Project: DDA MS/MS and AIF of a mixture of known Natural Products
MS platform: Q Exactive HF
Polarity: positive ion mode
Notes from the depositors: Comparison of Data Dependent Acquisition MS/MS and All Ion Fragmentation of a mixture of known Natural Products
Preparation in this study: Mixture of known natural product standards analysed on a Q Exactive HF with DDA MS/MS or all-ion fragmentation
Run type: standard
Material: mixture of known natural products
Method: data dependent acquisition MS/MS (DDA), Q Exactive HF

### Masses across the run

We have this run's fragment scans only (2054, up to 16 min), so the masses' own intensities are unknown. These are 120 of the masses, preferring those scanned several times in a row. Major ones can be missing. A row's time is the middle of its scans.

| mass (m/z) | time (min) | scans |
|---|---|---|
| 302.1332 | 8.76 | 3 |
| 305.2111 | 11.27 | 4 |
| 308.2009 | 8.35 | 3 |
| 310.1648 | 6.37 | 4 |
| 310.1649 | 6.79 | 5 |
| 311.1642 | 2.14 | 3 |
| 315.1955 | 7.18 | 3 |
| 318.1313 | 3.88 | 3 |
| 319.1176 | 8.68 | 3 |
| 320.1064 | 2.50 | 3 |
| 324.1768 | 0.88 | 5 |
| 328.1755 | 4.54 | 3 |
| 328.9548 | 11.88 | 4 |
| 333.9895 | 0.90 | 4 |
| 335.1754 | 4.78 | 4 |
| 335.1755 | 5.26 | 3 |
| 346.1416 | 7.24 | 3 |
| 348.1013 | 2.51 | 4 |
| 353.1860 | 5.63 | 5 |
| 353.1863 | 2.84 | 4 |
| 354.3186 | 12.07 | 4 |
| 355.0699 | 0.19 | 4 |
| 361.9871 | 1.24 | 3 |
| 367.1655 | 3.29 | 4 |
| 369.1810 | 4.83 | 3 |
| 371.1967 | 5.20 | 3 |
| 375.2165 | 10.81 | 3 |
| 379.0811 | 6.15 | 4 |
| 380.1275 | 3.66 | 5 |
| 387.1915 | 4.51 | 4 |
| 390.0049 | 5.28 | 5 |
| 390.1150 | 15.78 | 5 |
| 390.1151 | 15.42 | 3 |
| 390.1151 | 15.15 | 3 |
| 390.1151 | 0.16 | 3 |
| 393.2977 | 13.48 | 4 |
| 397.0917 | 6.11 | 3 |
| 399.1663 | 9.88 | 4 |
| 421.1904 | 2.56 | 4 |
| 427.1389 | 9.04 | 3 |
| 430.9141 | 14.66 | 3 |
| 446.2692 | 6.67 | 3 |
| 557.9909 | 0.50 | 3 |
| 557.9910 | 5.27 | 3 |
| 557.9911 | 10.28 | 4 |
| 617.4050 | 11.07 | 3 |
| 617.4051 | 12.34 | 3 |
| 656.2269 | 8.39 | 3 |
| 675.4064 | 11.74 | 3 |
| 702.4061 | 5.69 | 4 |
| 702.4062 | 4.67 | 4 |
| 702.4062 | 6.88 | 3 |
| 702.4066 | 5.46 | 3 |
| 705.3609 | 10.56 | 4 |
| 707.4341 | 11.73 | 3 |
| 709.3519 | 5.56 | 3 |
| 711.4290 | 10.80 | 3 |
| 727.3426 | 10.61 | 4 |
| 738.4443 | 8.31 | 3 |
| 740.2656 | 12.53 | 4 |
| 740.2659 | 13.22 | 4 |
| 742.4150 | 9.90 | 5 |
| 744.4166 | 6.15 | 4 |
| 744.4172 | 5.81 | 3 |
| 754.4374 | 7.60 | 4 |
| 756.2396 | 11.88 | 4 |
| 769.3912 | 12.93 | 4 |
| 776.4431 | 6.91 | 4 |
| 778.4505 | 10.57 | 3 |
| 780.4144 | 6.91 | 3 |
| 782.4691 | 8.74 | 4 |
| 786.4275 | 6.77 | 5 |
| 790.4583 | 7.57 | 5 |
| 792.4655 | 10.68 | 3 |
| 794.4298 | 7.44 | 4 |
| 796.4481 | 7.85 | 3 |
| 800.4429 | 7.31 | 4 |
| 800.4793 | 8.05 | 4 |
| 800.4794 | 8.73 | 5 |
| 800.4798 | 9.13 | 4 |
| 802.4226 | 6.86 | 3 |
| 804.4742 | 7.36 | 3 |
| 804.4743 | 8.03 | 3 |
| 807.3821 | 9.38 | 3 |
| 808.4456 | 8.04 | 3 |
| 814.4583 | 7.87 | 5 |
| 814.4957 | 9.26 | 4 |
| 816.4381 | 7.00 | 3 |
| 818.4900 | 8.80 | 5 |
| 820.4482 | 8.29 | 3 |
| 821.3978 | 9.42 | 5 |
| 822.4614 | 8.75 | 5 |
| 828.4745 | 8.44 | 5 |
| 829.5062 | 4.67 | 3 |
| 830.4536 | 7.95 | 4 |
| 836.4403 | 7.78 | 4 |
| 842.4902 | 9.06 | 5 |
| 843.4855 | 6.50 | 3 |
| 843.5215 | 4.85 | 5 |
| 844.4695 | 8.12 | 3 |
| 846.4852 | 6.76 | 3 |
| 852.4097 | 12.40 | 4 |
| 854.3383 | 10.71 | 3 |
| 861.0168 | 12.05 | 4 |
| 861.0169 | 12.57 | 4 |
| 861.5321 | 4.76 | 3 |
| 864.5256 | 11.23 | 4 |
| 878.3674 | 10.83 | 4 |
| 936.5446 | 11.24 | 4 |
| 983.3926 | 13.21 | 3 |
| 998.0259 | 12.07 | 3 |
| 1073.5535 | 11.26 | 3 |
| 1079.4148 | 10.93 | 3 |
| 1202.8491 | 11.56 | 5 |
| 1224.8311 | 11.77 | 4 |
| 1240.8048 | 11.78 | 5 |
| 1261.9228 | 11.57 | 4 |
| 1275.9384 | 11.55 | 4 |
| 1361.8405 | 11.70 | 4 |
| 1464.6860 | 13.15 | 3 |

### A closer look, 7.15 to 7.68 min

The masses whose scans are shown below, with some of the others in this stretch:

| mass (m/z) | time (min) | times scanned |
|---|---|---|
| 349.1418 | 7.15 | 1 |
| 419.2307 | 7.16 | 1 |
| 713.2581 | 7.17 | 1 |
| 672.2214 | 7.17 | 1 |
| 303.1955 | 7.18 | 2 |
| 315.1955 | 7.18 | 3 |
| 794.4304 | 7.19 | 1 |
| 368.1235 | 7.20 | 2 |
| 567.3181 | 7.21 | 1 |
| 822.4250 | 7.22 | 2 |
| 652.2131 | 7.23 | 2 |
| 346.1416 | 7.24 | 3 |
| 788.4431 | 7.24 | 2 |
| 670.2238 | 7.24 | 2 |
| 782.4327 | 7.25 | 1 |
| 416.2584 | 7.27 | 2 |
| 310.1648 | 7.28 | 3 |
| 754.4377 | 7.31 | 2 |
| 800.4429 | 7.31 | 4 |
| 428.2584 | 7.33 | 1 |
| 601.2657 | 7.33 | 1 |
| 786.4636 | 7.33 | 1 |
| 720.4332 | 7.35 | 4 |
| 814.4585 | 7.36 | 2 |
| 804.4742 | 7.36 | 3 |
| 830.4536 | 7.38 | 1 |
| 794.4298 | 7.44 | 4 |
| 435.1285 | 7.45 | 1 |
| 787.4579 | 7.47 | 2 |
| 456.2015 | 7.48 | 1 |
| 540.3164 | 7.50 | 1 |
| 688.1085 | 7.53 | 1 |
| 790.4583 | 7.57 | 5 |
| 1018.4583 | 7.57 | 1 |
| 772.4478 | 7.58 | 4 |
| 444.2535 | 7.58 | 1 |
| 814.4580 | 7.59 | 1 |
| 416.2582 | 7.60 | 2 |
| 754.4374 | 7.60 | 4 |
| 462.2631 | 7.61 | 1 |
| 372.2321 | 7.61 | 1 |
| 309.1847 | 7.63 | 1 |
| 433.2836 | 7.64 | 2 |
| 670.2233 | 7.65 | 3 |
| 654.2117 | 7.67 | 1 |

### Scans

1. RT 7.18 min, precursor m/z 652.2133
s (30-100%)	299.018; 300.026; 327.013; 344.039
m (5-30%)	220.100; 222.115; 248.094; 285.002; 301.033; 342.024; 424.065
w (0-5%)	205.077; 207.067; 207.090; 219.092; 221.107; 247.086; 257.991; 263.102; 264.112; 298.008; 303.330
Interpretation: Likely formula C32H38BrN5O5 ([M+H]+, ion C32H39BrN5O5+).
Possible structures for C32H38BrN5O5 [M+H]+ (probability):
- CC(C)CC1C(=O)N2CCCC2C2(O)OC(NC(=O)C3=CN(C)C4Cc5c(Br)[nH]c6cccc(c56)C4=C3)(C(C)C)C(=O)N12 (in silico), p=0.07
- CCC(C)C1C(=O)N2CCCC2C2(O)OC(NC(=O)C3=CN(C)C4Cc5c(Br)[nH]c6cccc(c56)C4=C3)(C(C)C)C(=O)N12 (in silico), p=0.03
- none of these, p=0.90
Peak formulas, by exact mass:
- 424.065 C21H19BrN3O2+
- 344.039 C16H15BrN3O+
- 342.024 C16H13BrN3O+
- 327.013 C16H12BrN2O+
- 301.033 C15H14BrN2+
- 300.026 C15H13BrN2+•
- 299.018 C15H12BrN2+
- 285.002 C14H10BrN2+
- 248.094 C16H12N2O+•

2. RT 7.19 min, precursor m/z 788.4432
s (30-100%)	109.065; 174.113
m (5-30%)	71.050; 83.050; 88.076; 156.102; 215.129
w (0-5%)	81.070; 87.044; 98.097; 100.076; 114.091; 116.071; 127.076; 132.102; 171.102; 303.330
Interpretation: [M+H]+ of C39H65NO15; a weak lead is CCCC(=O)OC1C(C)OC(OC2C(C)OC(OC3C(CC=O)CC(C)C(O)C=CCC(C)OC(=O)CC(OC(C)=O)C3OC)C(O)C2N(C)C)CC1(C)O or something close to it.
Peak formulas, by exact mass:
- 215.129 C11H19O4+
- 174.113 C8H16NO3+
- 156.102 C8H14NO2+
- 116.071 C5H10NO2+
- 109.065 C7H9O+
- 88.076 C4H10NO+
- 83.050 C5H7O+
- 71.050 C4H7O+

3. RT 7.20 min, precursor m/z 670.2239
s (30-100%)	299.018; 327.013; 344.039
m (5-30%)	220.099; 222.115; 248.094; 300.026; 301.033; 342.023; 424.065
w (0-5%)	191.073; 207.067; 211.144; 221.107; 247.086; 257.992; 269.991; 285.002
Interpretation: Likely formula C32H40BrN5O6 ([M+H]+, ion C32H41BrN5O6+).
Possible structures for C32H40BrN5O6 [M+H]+ (probability):
- CC(C)CC1C(=O)N2CCCC2C2(O)OC(NC(=O)C3(O)C=C4c5cccc6[nH]c(Br)c(c56)CC4N(C)C3)(C(C)C)C(=O)N12, p=0.29
- CC(C)CC1C(=O)N2CCCC2C2(O)OC(NC(=O)C3C=C4c5cccc6[nH]c(Br)c(c56)CC4[N+](C)([O-])C3)(C(C)C)C(=O)N12, p=0.07
- CCC(C)C1C(=O)N2CCCC2C2(O)OC(NC(=O)C3(O)C=C4c5cccc6[nH]c(Br)c(c56)CC4N(C)C3)(C(C)C)C(=O)N12 (in silico), p=0.04
- none of these, p=0.60
Peak formulas, by exact mass:
- 424.065 C21H19BrN3O2+
- 344.039 C16H15BrN3O+
- 342.023 C16H13BrN3O+
- 327.013 C16H12BrN2O+
- 299.018 C15H12BrN2+
- 248.094 C16H12N2O+•

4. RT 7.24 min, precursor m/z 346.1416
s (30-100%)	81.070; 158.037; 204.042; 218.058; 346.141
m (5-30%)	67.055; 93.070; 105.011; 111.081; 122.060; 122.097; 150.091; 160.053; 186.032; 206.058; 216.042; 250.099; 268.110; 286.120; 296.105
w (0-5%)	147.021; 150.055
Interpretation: [M+H]+ of C16H24ClNO5; a weak lead is COC(=O)C1(C(O)C2C=CCCC2)NC(=O)C(CCCl)C1(C)O or something close to it.
Possible structures for C16H24ClNO5 [M+H]+ (probability):
- COC(=O)C1(C(O)C2C=CCCC2)NC(=O)C(CCCl)C1(C)O, p=0.42
- none of these, p=0.58
Peak formulas, by exact mass:
- 346.141 precursor
- 296.105 C15H19ClNO3+
- 286.120 C14H21ClNO3+ (loss of C2H4O2)
- 268.110 C14H19ClNO2+ (loss of C2H6O3)
- 250.099 C14H17ClNO+
- 218.058 C9H13ClNO3+
- 216.042 C9H11ClNO3+
- 206.058 C8H13ClNO3+
- 204.042 C8H11ClNO3+
- 186.032 C8H9ClNO2+
- 160.053 C7H11ClNO+
- 158.037 C7H9ClNO+
- 150.091 C9H12NO+
- 150.055 C8H8NO2+
- 147.021 C6H8ClO2+
- 122.097 C8H12N+
- 122.060 C7H8NO+
- 111.081 C7H11O+
- 105.011 C4H6ClO+
- 93.070 C7H9+
- 81.070 C6H9+
- 67.055 C5H7+

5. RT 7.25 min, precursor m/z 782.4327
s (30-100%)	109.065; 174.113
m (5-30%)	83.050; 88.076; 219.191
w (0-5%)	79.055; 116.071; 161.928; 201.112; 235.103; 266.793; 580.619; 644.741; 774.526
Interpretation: Tentative composition C40H64NO14+.
Possible structures for C40H65NO15 [M+H-H2O]+ (probability):
- Leucomycin A6, CCC(=O)OC1C(C)OC(OC2C(C)OC(OC3C(CC=O)CC(C)C(O)C=CC=CCC(C)OC(=O)CC(OC(C)=O)C3OC)C(O)C2N(C)C)CC1(C)O, p=0.10
- CCC(=O)OC1CC(=O)OC(C)CC=CC=CC(O)C(C)CC(CC=O)C(OC2OC(C)C(OC3CC(C)(O)C(OC(C)=O)C(C)O3)C(N(C)C)C2O)C1OC, p=0.09
- none of these, p=0.81
Peak formulas, by exact mass:
- 201.112 C10H17O4+
- 174.113 C8H16NO3+
- 116.071 C5H10NO2+
- 109.065 C7H9O+
- 88.076 C4H10NO+
- 83.050 C5H7O+

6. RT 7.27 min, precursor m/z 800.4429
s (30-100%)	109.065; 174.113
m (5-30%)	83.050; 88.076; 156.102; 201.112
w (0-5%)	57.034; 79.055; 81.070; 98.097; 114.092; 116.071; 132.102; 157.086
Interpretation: Composition C40H66NO15+; not identified further.
Peak formulas, by exact mass:
- 201.112 C10H17O4+
- 174.113 C8H16NO3+
- 156.102 C8H14NO2+
- 116.071 C5H10NO2+
- 109.065 C7H9O+
- 98.097 C6H12N+
- 88.076 C4H10NO+
- 83.050 C5H7O+

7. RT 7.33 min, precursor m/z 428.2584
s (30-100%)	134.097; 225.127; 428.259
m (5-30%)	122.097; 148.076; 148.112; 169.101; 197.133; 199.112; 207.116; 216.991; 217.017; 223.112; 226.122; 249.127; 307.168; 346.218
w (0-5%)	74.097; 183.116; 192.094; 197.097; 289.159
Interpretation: Tentative composition C29H34NO2+. Likely class: Steroids and steroid derivatives.
Peak formulas, by exact mass:
- 428.259 precursor
- 346.218 C24H28NO+ (loss of C5H6O)
- 289.159 C21H21O+
- 249.127 C18H17O+
- 226.122 C15H16NO+
- 225.127 C16H17O+
- 223.112 C16H15O+
- 207.116 C16H15+
- 199.112 C14H15O+
- 197.133 C15H17+
- 197.097 C14H13O+
- 183.116 C14H15+
- 169.101 C13H13+
- 148.112 C10H14N+
- 148.076 C9H10NO+
- 134.097 C9H12N+
- 122.097 C8H12N+
- 74.097 C4H12N+

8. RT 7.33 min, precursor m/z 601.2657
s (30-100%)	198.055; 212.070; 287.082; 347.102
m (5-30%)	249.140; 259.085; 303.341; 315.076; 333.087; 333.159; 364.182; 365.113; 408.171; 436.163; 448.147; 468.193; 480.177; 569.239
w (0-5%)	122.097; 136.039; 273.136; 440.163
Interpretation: Tentative formulas, best first: C33H37N4O7+ 0.09. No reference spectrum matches.

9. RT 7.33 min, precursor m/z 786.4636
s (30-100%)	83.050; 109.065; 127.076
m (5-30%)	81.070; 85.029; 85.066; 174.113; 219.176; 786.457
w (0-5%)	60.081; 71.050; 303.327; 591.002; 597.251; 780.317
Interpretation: Likely Turimycin H-5, COC1C(O)CC(=O)OC(C)CC=CC=CC(O)C(C)CC(CC=O)C1OC1OC(C)C(OC2CC(C)(O)C(OC(=O)CC(C)C)C(C)O2)C(N(C)C)C1O or a close isomer (C40H67NO14, [M+H]+).
Peak formulas, by exact mass:
- 786.457 precursor
- 174.113 C8H16NO3+
- 127.076 C7H11O2+
- 109.065 C7H9O+
- 85.066 C5H9O+
- 85.029 C4H5O2+
- 83.050 C5H7O+
- 81.070 C6H9+
- 71.050 C4H7O+

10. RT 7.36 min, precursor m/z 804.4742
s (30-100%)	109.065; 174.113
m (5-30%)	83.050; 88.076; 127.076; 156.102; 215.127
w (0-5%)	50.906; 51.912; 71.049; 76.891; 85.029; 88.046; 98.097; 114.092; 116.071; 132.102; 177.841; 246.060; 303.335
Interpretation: Tentative composition C40H70NO15+.
Peak formulas, by exact mass:
- 174.113 C8H16NO3+
- 156.102 C8H14NO2+
- 132.102 C6H14NO2+
- 127.076 C7H11O2+
- 109.065 C7H9O+
- 98.097 C6H12N+
- 88.076 C4H10NO+
- 83.050 C5H7O+
- 71.049 C4H7O+

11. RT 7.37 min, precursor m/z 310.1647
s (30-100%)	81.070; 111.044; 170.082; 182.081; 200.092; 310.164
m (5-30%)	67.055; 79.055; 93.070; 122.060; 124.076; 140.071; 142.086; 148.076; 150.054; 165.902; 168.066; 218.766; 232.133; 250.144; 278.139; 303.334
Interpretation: Composition C16H24NO5+; not identified further.
Peak formulas, by exact mass:
- 310.164 precursor
- 278.139 C15H20NO4+ (loss of CH4O)
- 250.144 C14H20NO3+ (loss of C2H4O2)
- 232.133 C14H18NO2+ (loss of C2H6O3)
- 200.092 C9H14NO4+
- 182.081 C9H12NO3+
- 170.082 C8H12NO3+
- 168.066 C8H10NO3+
- 150.054 C8H8NO2+
- 148.076 C9H10NO+
- 142.086 C7H12NO2+
- 140.071 C7H10NO2+
- 124.076 C7H10NO+
- 122.060 C7H8NO+
- 111.044 C6H7O2+
- 93.070 C7H9+
- 81.070 C6H9+
- 79.055 C6H7+
- 67.055 C5H7+

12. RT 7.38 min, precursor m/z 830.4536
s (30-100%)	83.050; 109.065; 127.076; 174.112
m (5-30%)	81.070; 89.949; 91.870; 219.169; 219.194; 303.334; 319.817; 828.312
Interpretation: [M+H]+ of C41H67NO16; a weak lead is Maridomycin III, CCC(=O)OC1CC(=O)OC(C)CC2OC2C=CC(O)C(C)CC(CC=O)C(OC2OC(C)C(OC3CC(C)(O)C(OC(=O)CC)C(C)O3)C(N(C)C)C2O)C1OC or something close to it.
Possible structures for C41H67NO16 [M+H]+ (probability):
- Maridomycin III, CCC(=O)OC1CC(=O)OC(C)CC2OC2C=CC(O)C(C)CC(CC=O)C(OC2OC(C)C(OC3CC(C)(O)C(OC(=O)CC)C(C)O3)C(N(C)C)C2O)C1OC, p=0.14
- none of these, p=0.86
Peak formulas, by exact mass:
- 174.112 C8H16NO3+
- 127.076 C7H11O2+
- 109.065 C7H9O+
- 83.050 C5H7O+
- 81.070 C6H9+

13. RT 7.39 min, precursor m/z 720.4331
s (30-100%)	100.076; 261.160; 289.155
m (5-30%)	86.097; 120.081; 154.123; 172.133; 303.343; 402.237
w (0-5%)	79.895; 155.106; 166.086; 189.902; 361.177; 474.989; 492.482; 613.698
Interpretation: [M+H]+ of C40H57N5O7; a weak lead is Carfilzomib, CC(C)CC(NC(=O)C(CCc1ccccc1)NC(=O)CN1CCOCC1)C(=O)NC(Cc1ccccc1)C(=O)NC(CC(C)C)C(=O)C1(C)CO1 or something close to it.
Possible structures for C40H57N5O7 [M+H]+ (probability):
- Carfilzomib, CC(C)CC(NC(=O)C(CCc1ccccc1)NC(=O)CN1CCOCC1)C(=O)NC(Cc1ccccc1)C(=O)NC(CC(C)C)C(=O)C1(C)CO1, p=0.47
- none of these, p=0.53
Peak formulas, by exact mass:
- 402.237 C19H34N2O7+•
- 289.155 C16H21N2O3+
- 261.160 C15H21N2O2+
- 172.133 C9H18NO2+
- 154.123 C9H16NO+
- 120.081 C8H10N+
- 100.076 C5H10NO+
- 86.097 C5H12N+

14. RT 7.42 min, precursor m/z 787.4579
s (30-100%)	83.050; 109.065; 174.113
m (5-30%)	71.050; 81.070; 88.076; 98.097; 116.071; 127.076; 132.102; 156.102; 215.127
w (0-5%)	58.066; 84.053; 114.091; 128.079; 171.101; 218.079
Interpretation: Composition C39H67N2O14+; not identified further.
Peak formulas, by exact mass:
- 215.127 C11H19O4+
- 174.113 C8H16NO3+
- 156.102 C8H14NO2+
- 132.102 C6H14NO2+
- 127.076 C7H11O2+
- 116.071 C5H10NO2+
- 109.065 C7H9O+
- 98.097 C6H12N+
- 88.076 C4H10NO+
- 83.050 C5H7O+
- 81.070 C6H9+
- 71.050 C4H7O+

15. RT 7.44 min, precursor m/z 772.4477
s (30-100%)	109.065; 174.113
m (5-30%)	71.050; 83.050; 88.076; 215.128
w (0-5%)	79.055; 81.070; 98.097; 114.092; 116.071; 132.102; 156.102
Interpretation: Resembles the [M+H]+ spectrum of Turimycin H-5 (COC1C(O)CC(=O)OC(C)CC=CC=CC(O)C(C)CC(CC=O)C1OC1OC(C)C(OC2CC(C)(O)C(OC(=O)CC(C)C)C(C)O2)C(N(C)C)C1O, m/z 786.4634); the precursor differs by -CH2. Likely C39H65NO14, observed as [M+H]+. Most simply one CH2 fewer (demethylated form or lower homolog), position undetermined.
Peak formulas, by exact mass:
- 215.128 C11H19O4+
- 174.113 C8H16NO3+
- 156.102 C8H14NO2+
- 132.102 C6H14NO2+
- 116.071 C5H10NO2+
- 114.092 C6H12NO+
- 109.065 C7H9O+
- 98.097 C6H12N+
- 88.076 C4H10NO+
- 83.050 C5H7O+
- 81.070 C6H9+
- 79.055 C6H7+
- 71.050 C4H7O+

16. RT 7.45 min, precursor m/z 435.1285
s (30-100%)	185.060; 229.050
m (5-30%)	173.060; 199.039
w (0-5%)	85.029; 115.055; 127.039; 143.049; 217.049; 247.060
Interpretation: Composition C21H23O10+; not identified further.
Peak formulas, by exact mass:
- 229.050 C13H9O4+
- 199.039 C12H7O3+
- 185.060 C12H9O2+
- 173.060 C11H9O2+

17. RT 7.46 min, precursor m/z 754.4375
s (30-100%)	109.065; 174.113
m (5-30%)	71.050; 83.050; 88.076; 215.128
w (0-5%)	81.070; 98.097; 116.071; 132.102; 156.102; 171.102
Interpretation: Composition C39H64NO13+; not identified further.
Peak formulas, by exact mass:
- 215.128 C11H19O4+
- 174.113 C8H16NO3+
- 109.065 C7H9O+
- 88.076 C4H10NO+
- 83.050 C5H7O+
- 71.050 C4H7O+

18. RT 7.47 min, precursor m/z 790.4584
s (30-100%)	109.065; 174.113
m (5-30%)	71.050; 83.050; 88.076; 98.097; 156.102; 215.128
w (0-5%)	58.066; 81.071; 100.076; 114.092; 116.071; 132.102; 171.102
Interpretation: Composition C39H68NO15+; not identified further.
Peak formulas, by exact mass:
- 215.128 C11H19O4+
- 174.113 C8H16NO3+
- 156.102 C8H14NO2+
- 132.102 C6H14NO2+
- 116.071 C5H10NO2+
- 109.065 C7H9O+
- 98.097 C6H12N+
- 88.076 C4H10NO+
- 83.050 C5H7O+
- 71.050 C4H7O+

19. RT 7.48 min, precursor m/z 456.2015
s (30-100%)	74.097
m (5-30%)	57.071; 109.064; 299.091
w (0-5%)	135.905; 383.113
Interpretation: Likely formula C25H29NO7 ([M+H]+, ion C25H30NO7+).
Possible structures for C25H29NO7 [M+H]+ (probability):
- CCN(CC)C1c2cc3c(cc2C(c2cc(OC)c(O)c(OC)c2)C2C(=O)COC21)OCO3, p=0.42
- CCN(CC)C1c2cc3c(cc2C(c2cc(OC)c(O)c(OC)c2)C2C(=O)OCC21)OCO3, p=0.10
- none of these, p=0.48
Peak formulas, by exact mass:
- 383.113 C21H19O7+ (loss of C4H11N)
- 299.091 C17H15O5+
- 109.064 C7H9O+
- 74.097 C4H12N+
- 57.071 C4H9+

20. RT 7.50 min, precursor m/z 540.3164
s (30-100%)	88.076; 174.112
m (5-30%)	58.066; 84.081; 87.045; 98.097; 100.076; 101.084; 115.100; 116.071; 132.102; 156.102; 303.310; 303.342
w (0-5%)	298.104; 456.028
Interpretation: Likely formula C28H45NO9 ([M+H]+, ion C28H46NO9+). Likely class: Organooxygen compounds.
Possible structures for C28H45NO9 [M+H]+ (probability):
- COC1C=CC(=O)OC(C)CC=CC=CC(O)C(C)CC(CC=O)C1OC1OC(C)C(O)C(N(C)C)C1O, p=0.16
- none of these, p=0.84
Peak formulas, by exact mass:
- 174.112 C8H16NO3+
- 156.102 C8H14NO2+
- 132.102 C6H14NO2+
- 116.071 C5H10NO2+
- 100.076 C5H10NO+
- 98.097 C6H12N+
- 88.076 C4H10NO+
- 87.045 C4H7O2+
- 84.081 C5H10N+
- 58.066 C3H8N+

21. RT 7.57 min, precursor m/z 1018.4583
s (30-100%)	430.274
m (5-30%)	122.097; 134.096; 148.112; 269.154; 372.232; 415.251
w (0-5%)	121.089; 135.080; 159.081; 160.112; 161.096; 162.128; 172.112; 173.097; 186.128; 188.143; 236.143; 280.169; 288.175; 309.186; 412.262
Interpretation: Fragments with one fitting formula: 148.112 C10H14N+, 134.096 C9H12N+, 122.097 C8H12N+. Formula: undetermined. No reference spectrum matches.

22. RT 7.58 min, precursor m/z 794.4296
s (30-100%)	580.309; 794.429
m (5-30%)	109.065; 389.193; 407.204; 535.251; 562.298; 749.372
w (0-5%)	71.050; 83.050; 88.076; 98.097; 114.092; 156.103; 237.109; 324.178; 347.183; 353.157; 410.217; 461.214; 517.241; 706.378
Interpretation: Likely formula C39H65NO14 ([M+Na]+, ion C39H65NNaO14+).
Possible structures for C39H65NO14 [M+Na]+ (probability):
- Leucomycin A5, CCCC(=O)OC1C(C)OC(OC2C(C)OC(OC3C(CC=O)CC(C)C(O)C=CC=CCC(C)OC(=O)CC(O)C3OC)C(O)C2N(C)C)CC1(C)O, p=0.47
- CCCC(=O)OC1(C)CC(OC2C(C)OC(OC3C(CC=O)CC(C)C(O)C=CC=CCC(C)OC(=O)CC(O)C3OC)C(O)C2N(C)C)OC(C)C1O, p=0.03
- COC1C(O)CC(=O)OC(C)CC=CC=CC(O)C(C)CC(CC=O)C1OC1OC(C)C(OC2CC(C)(O)C(OC(=O)C(C)C)C(C)O2)C(N(C)C)C1O (in silico), p=0.03
- none of these, p=0.47
Peak formulas, by exact mass:
- 794.429 precursor
- 749.372 C37H58NaO14+ (loss of C2H7N)
- 706.378 C35H57NNaO12+ (loss of C4H8O2)
- 580.309 C28H47NNaO10+
- 562.298 C28H45NNaO9+
- 535.251 C26H40NaO10+
- 517.241 C26H38NaO9+
- 461.214 C23H34NaO8+
- 410.217 C21H32NO7+
- 407.204 C20H32NaO7+
- 389.193 C20H30NaO6+
- 353.157 C16H26NaO7+
- 347.183 C18H28NaO5+
- 324.178 C15H27NNaO5+
- 237.109 C11H18NaO4+
- 156.103 C8H14NO2+
- 114.092 C6H12NO+
- 109.065 C7H9O+
- 98.097 C6H12N+
- 88.076 C4H10NO+
- 83.050 C5H7O+
- 71.050 C4H7O+

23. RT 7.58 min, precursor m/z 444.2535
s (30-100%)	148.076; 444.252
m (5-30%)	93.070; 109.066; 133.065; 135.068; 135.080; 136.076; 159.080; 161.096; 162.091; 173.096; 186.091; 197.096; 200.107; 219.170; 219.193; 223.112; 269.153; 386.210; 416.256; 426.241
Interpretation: Formula only (level 4): C29H33NO3, [M+H]+.
Peak formulas, by exact mass:
- 444.252 precursor
- 269.153 C18H21O2+
- 223.112 C16H15O+
- 200.107 C13H14NO+
- 197.096 C14H13O+
- 186.091 C12H12NO+
- 173.096 C12H13O+
- 162.091 C10H12NO+
- 161.096 C11H13O+
- 159.080 C11H11O+
- 148.076 C9H10NO+
- 136.076 C8H10NO+
- 135.080 C9H11O+
- 135.068 C8H9NO+•
- 133.065 C9H9O+
- 109.066 C7H9O+
- 93.070 C7H9+

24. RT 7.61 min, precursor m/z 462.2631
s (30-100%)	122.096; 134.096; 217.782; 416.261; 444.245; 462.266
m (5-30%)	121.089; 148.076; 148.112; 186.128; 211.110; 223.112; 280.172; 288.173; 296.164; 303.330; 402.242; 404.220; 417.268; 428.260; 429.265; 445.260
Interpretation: Losses from the precursor: C2H4O2 to 402.242. Fragments with one fitting formula: 148.112 C10H14N+, 148.076 C9H10NO+, 134.096 C9H12N+, 122.096 C8H12N+. Formula: undetermined. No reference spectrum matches.

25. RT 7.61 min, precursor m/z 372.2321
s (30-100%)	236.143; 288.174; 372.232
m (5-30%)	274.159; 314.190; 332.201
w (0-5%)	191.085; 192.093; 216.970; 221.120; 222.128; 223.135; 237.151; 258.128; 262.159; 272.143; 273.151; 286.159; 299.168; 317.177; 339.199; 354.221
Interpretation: Composition C26H30NO+; not identified further.
Peak formulas, by exact mass:
- 372.232 precursor
- 354.221 C26H28N+ (loss of H2O)
- 332.201 C23H26NO+ (loss of C3H4)
- 314.190 C23H24N+ (loss of C3H6O)
- 288.174 C21H22N+ (loss of C5H8O)
- 286.159 C21H20N+ (loss of C5H10O)
- 274.159 C20H20N+ (loss of C6H10O)
- 236.143 C17H18N+

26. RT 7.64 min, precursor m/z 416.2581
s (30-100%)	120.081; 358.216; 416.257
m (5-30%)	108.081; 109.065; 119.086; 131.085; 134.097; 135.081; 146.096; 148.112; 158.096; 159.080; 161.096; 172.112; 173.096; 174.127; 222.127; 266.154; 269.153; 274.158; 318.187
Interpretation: Tentatively Metapristone, CC#CC1(O)CCC2C3CCC4=CC(=O)CCC4=C3C(c3ccc(NC)cc3)CC21C (C28H33NO2, [M+H]+).
Possible structures for C28H33NO2 [M+H]+ (probability):
- Metapristone, CC#CC1(O)CCC2C3CCC4=CC(=O)CCC4=C3C(c3ccc(NC)cc3)CC21C, p=0.61
- none of these, p=0.39
Peak formulas, by exact mass:
- 416.257 precursor
- 358.216 C25H28NO+ (loss of C3H6O)
- 269.153 C18H21O2+
- 266.154 C18H20NO+
- 222.127 C16H16N+
- 174.127 C12H16N+
- 173.096 C12H13O+
- 172.112 C12H14N+
- 161.096 C11H13O+
- 159.080 C11H11O+
- 158.096 C11H12N+
- 148.112 C10H14N+
- 146.096 C10H12N+
- 135.081 C9H11O+
- 134.097 C9H12N+
- 131.085 C10H11+
- 120.081 C8H10N+
- 119.086 C9H11+
- 109.065 C7H9O+
- 108.081 C7H10N+

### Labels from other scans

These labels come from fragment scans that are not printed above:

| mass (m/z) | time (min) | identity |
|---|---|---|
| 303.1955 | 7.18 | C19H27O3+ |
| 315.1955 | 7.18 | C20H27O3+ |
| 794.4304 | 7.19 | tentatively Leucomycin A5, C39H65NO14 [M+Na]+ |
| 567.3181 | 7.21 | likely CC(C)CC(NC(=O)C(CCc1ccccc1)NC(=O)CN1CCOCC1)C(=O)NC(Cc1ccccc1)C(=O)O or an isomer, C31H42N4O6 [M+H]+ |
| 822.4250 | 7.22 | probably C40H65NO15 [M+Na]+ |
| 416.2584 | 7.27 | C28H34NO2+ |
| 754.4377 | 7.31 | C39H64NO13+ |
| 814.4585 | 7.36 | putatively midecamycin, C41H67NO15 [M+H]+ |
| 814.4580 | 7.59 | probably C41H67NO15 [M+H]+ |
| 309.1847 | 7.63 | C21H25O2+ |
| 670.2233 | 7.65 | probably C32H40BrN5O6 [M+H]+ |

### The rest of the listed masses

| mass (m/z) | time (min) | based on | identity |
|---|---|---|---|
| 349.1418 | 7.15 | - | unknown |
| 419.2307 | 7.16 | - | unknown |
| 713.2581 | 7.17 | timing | probably [2M+Na]+ of the molecule that gives 346.1416 (tentatively COC(=O)C1(C(O)C2C=CCCC2)NC(=O)C(CCCl)C1(C)O or an isomer) |
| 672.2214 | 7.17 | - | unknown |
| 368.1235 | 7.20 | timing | probably [M+Na]+ of the molecule that gives 346.1416 (tentatively COC(=O)C1(C(O)C2C=CCCC2)NC(=O)C(CCCl)C1(C)O or an isomer) |
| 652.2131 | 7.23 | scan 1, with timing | probably [M+H-H2O]+ of the molecule that gives 670.2238 (C32H40BrN5O6) |
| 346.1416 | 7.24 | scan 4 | tentatively COC(=O)C1(C(O)C2C=CCCC2)NC(=O)C(CCCl)C1(C)O or an isomer, C16H24ClNO5 [M+H]+ |
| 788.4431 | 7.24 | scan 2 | tentatively CCCC(=O)OC1C(C)OC(OC2C(C)OC(OC3C(CC=O)CC(C)C(O)C=CCC(C)OC(=O)CC(OC(C)=O)C3OC)C(O)C2N(C)C)CC1(C)O or an isomer, C39H65NO15 [M+H]+ |
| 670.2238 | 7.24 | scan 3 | probably C32H40BrN5O6 [M+H]+ |
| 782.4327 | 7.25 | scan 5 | tentatively C40H64NO14+ |
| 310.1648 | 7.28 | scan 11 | C16H24NO5+ |
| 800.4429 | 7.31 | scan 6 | C40H66NO15+ |
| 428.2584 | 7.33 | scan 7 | tentatively C29H34NO2+ |
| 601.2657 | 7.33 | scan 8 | unknown |
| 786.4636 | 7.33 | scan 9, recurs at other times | likely Turimycin H-5 or an isomer, C40H67NO14 [M+H]+ (perhaps background, or a peak's tail) |
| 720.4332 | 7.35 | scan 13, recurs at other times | tentatively Carfilzomib or an isomer, C40H57N5O7 [M+H]+ (perhaps background, or a peak's tail) |
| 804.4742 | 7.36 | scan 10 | tentatively C40H70NO15+ |
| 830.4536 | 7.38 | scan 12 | tentatively Maridomycin III or an isomer, C41H67NO16 [M+H]+ |
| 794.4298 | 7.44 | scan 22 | probably C39H65NO14 [M+Na]+ |
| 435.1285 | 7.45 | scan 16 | C21H23O10+ |
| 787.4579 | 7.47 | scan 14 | C39H67N2O14+ |
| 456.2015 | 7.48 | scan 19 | probably C25H29NO7 [M+H]+ |
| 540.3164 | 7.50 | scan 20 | probably C28H45NO9 [M+H]+ |
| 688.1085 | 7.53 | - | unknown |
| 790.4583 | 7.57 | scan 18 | C39H68NO15+ |
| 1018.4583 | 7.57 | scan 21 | unknown |
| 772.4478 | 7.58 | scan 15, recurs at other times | probably C39H65NO14 [M+H]+ (perhaps background, or a peak's tail) |
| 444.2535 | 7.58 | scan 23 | probably C29H33NO3 [M+H]+ |
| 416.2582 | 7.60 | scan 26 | tentatively Metapristone, C28H33NO2 [M+H]+ |
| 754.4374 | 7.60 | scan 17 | C39H64NO13+ |
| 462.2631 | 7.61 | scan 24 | unknown |
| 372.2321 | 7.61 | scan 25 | C26H30NO+ |
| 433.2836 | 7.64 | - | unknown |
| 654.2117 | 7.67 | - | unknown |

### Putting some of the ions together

- At 7.24 min, 3 masses probably come from one molecule, tentatively COC(=O)C1(C(O)C2C=CCCC2)NC(=O)C(CCCl)C1(C)O or an isomer (C16H24ClNO5): 346.1416 [M+H]+, 368.1235 [M+Na]+ and 713.2581 [2M+Na]+.
- At 7.24 min, 2 masses probably come from one molecule, C32H40BrN5O6: 670.2238 [M+H]+ and 652.2131 [M+H-H2O]+.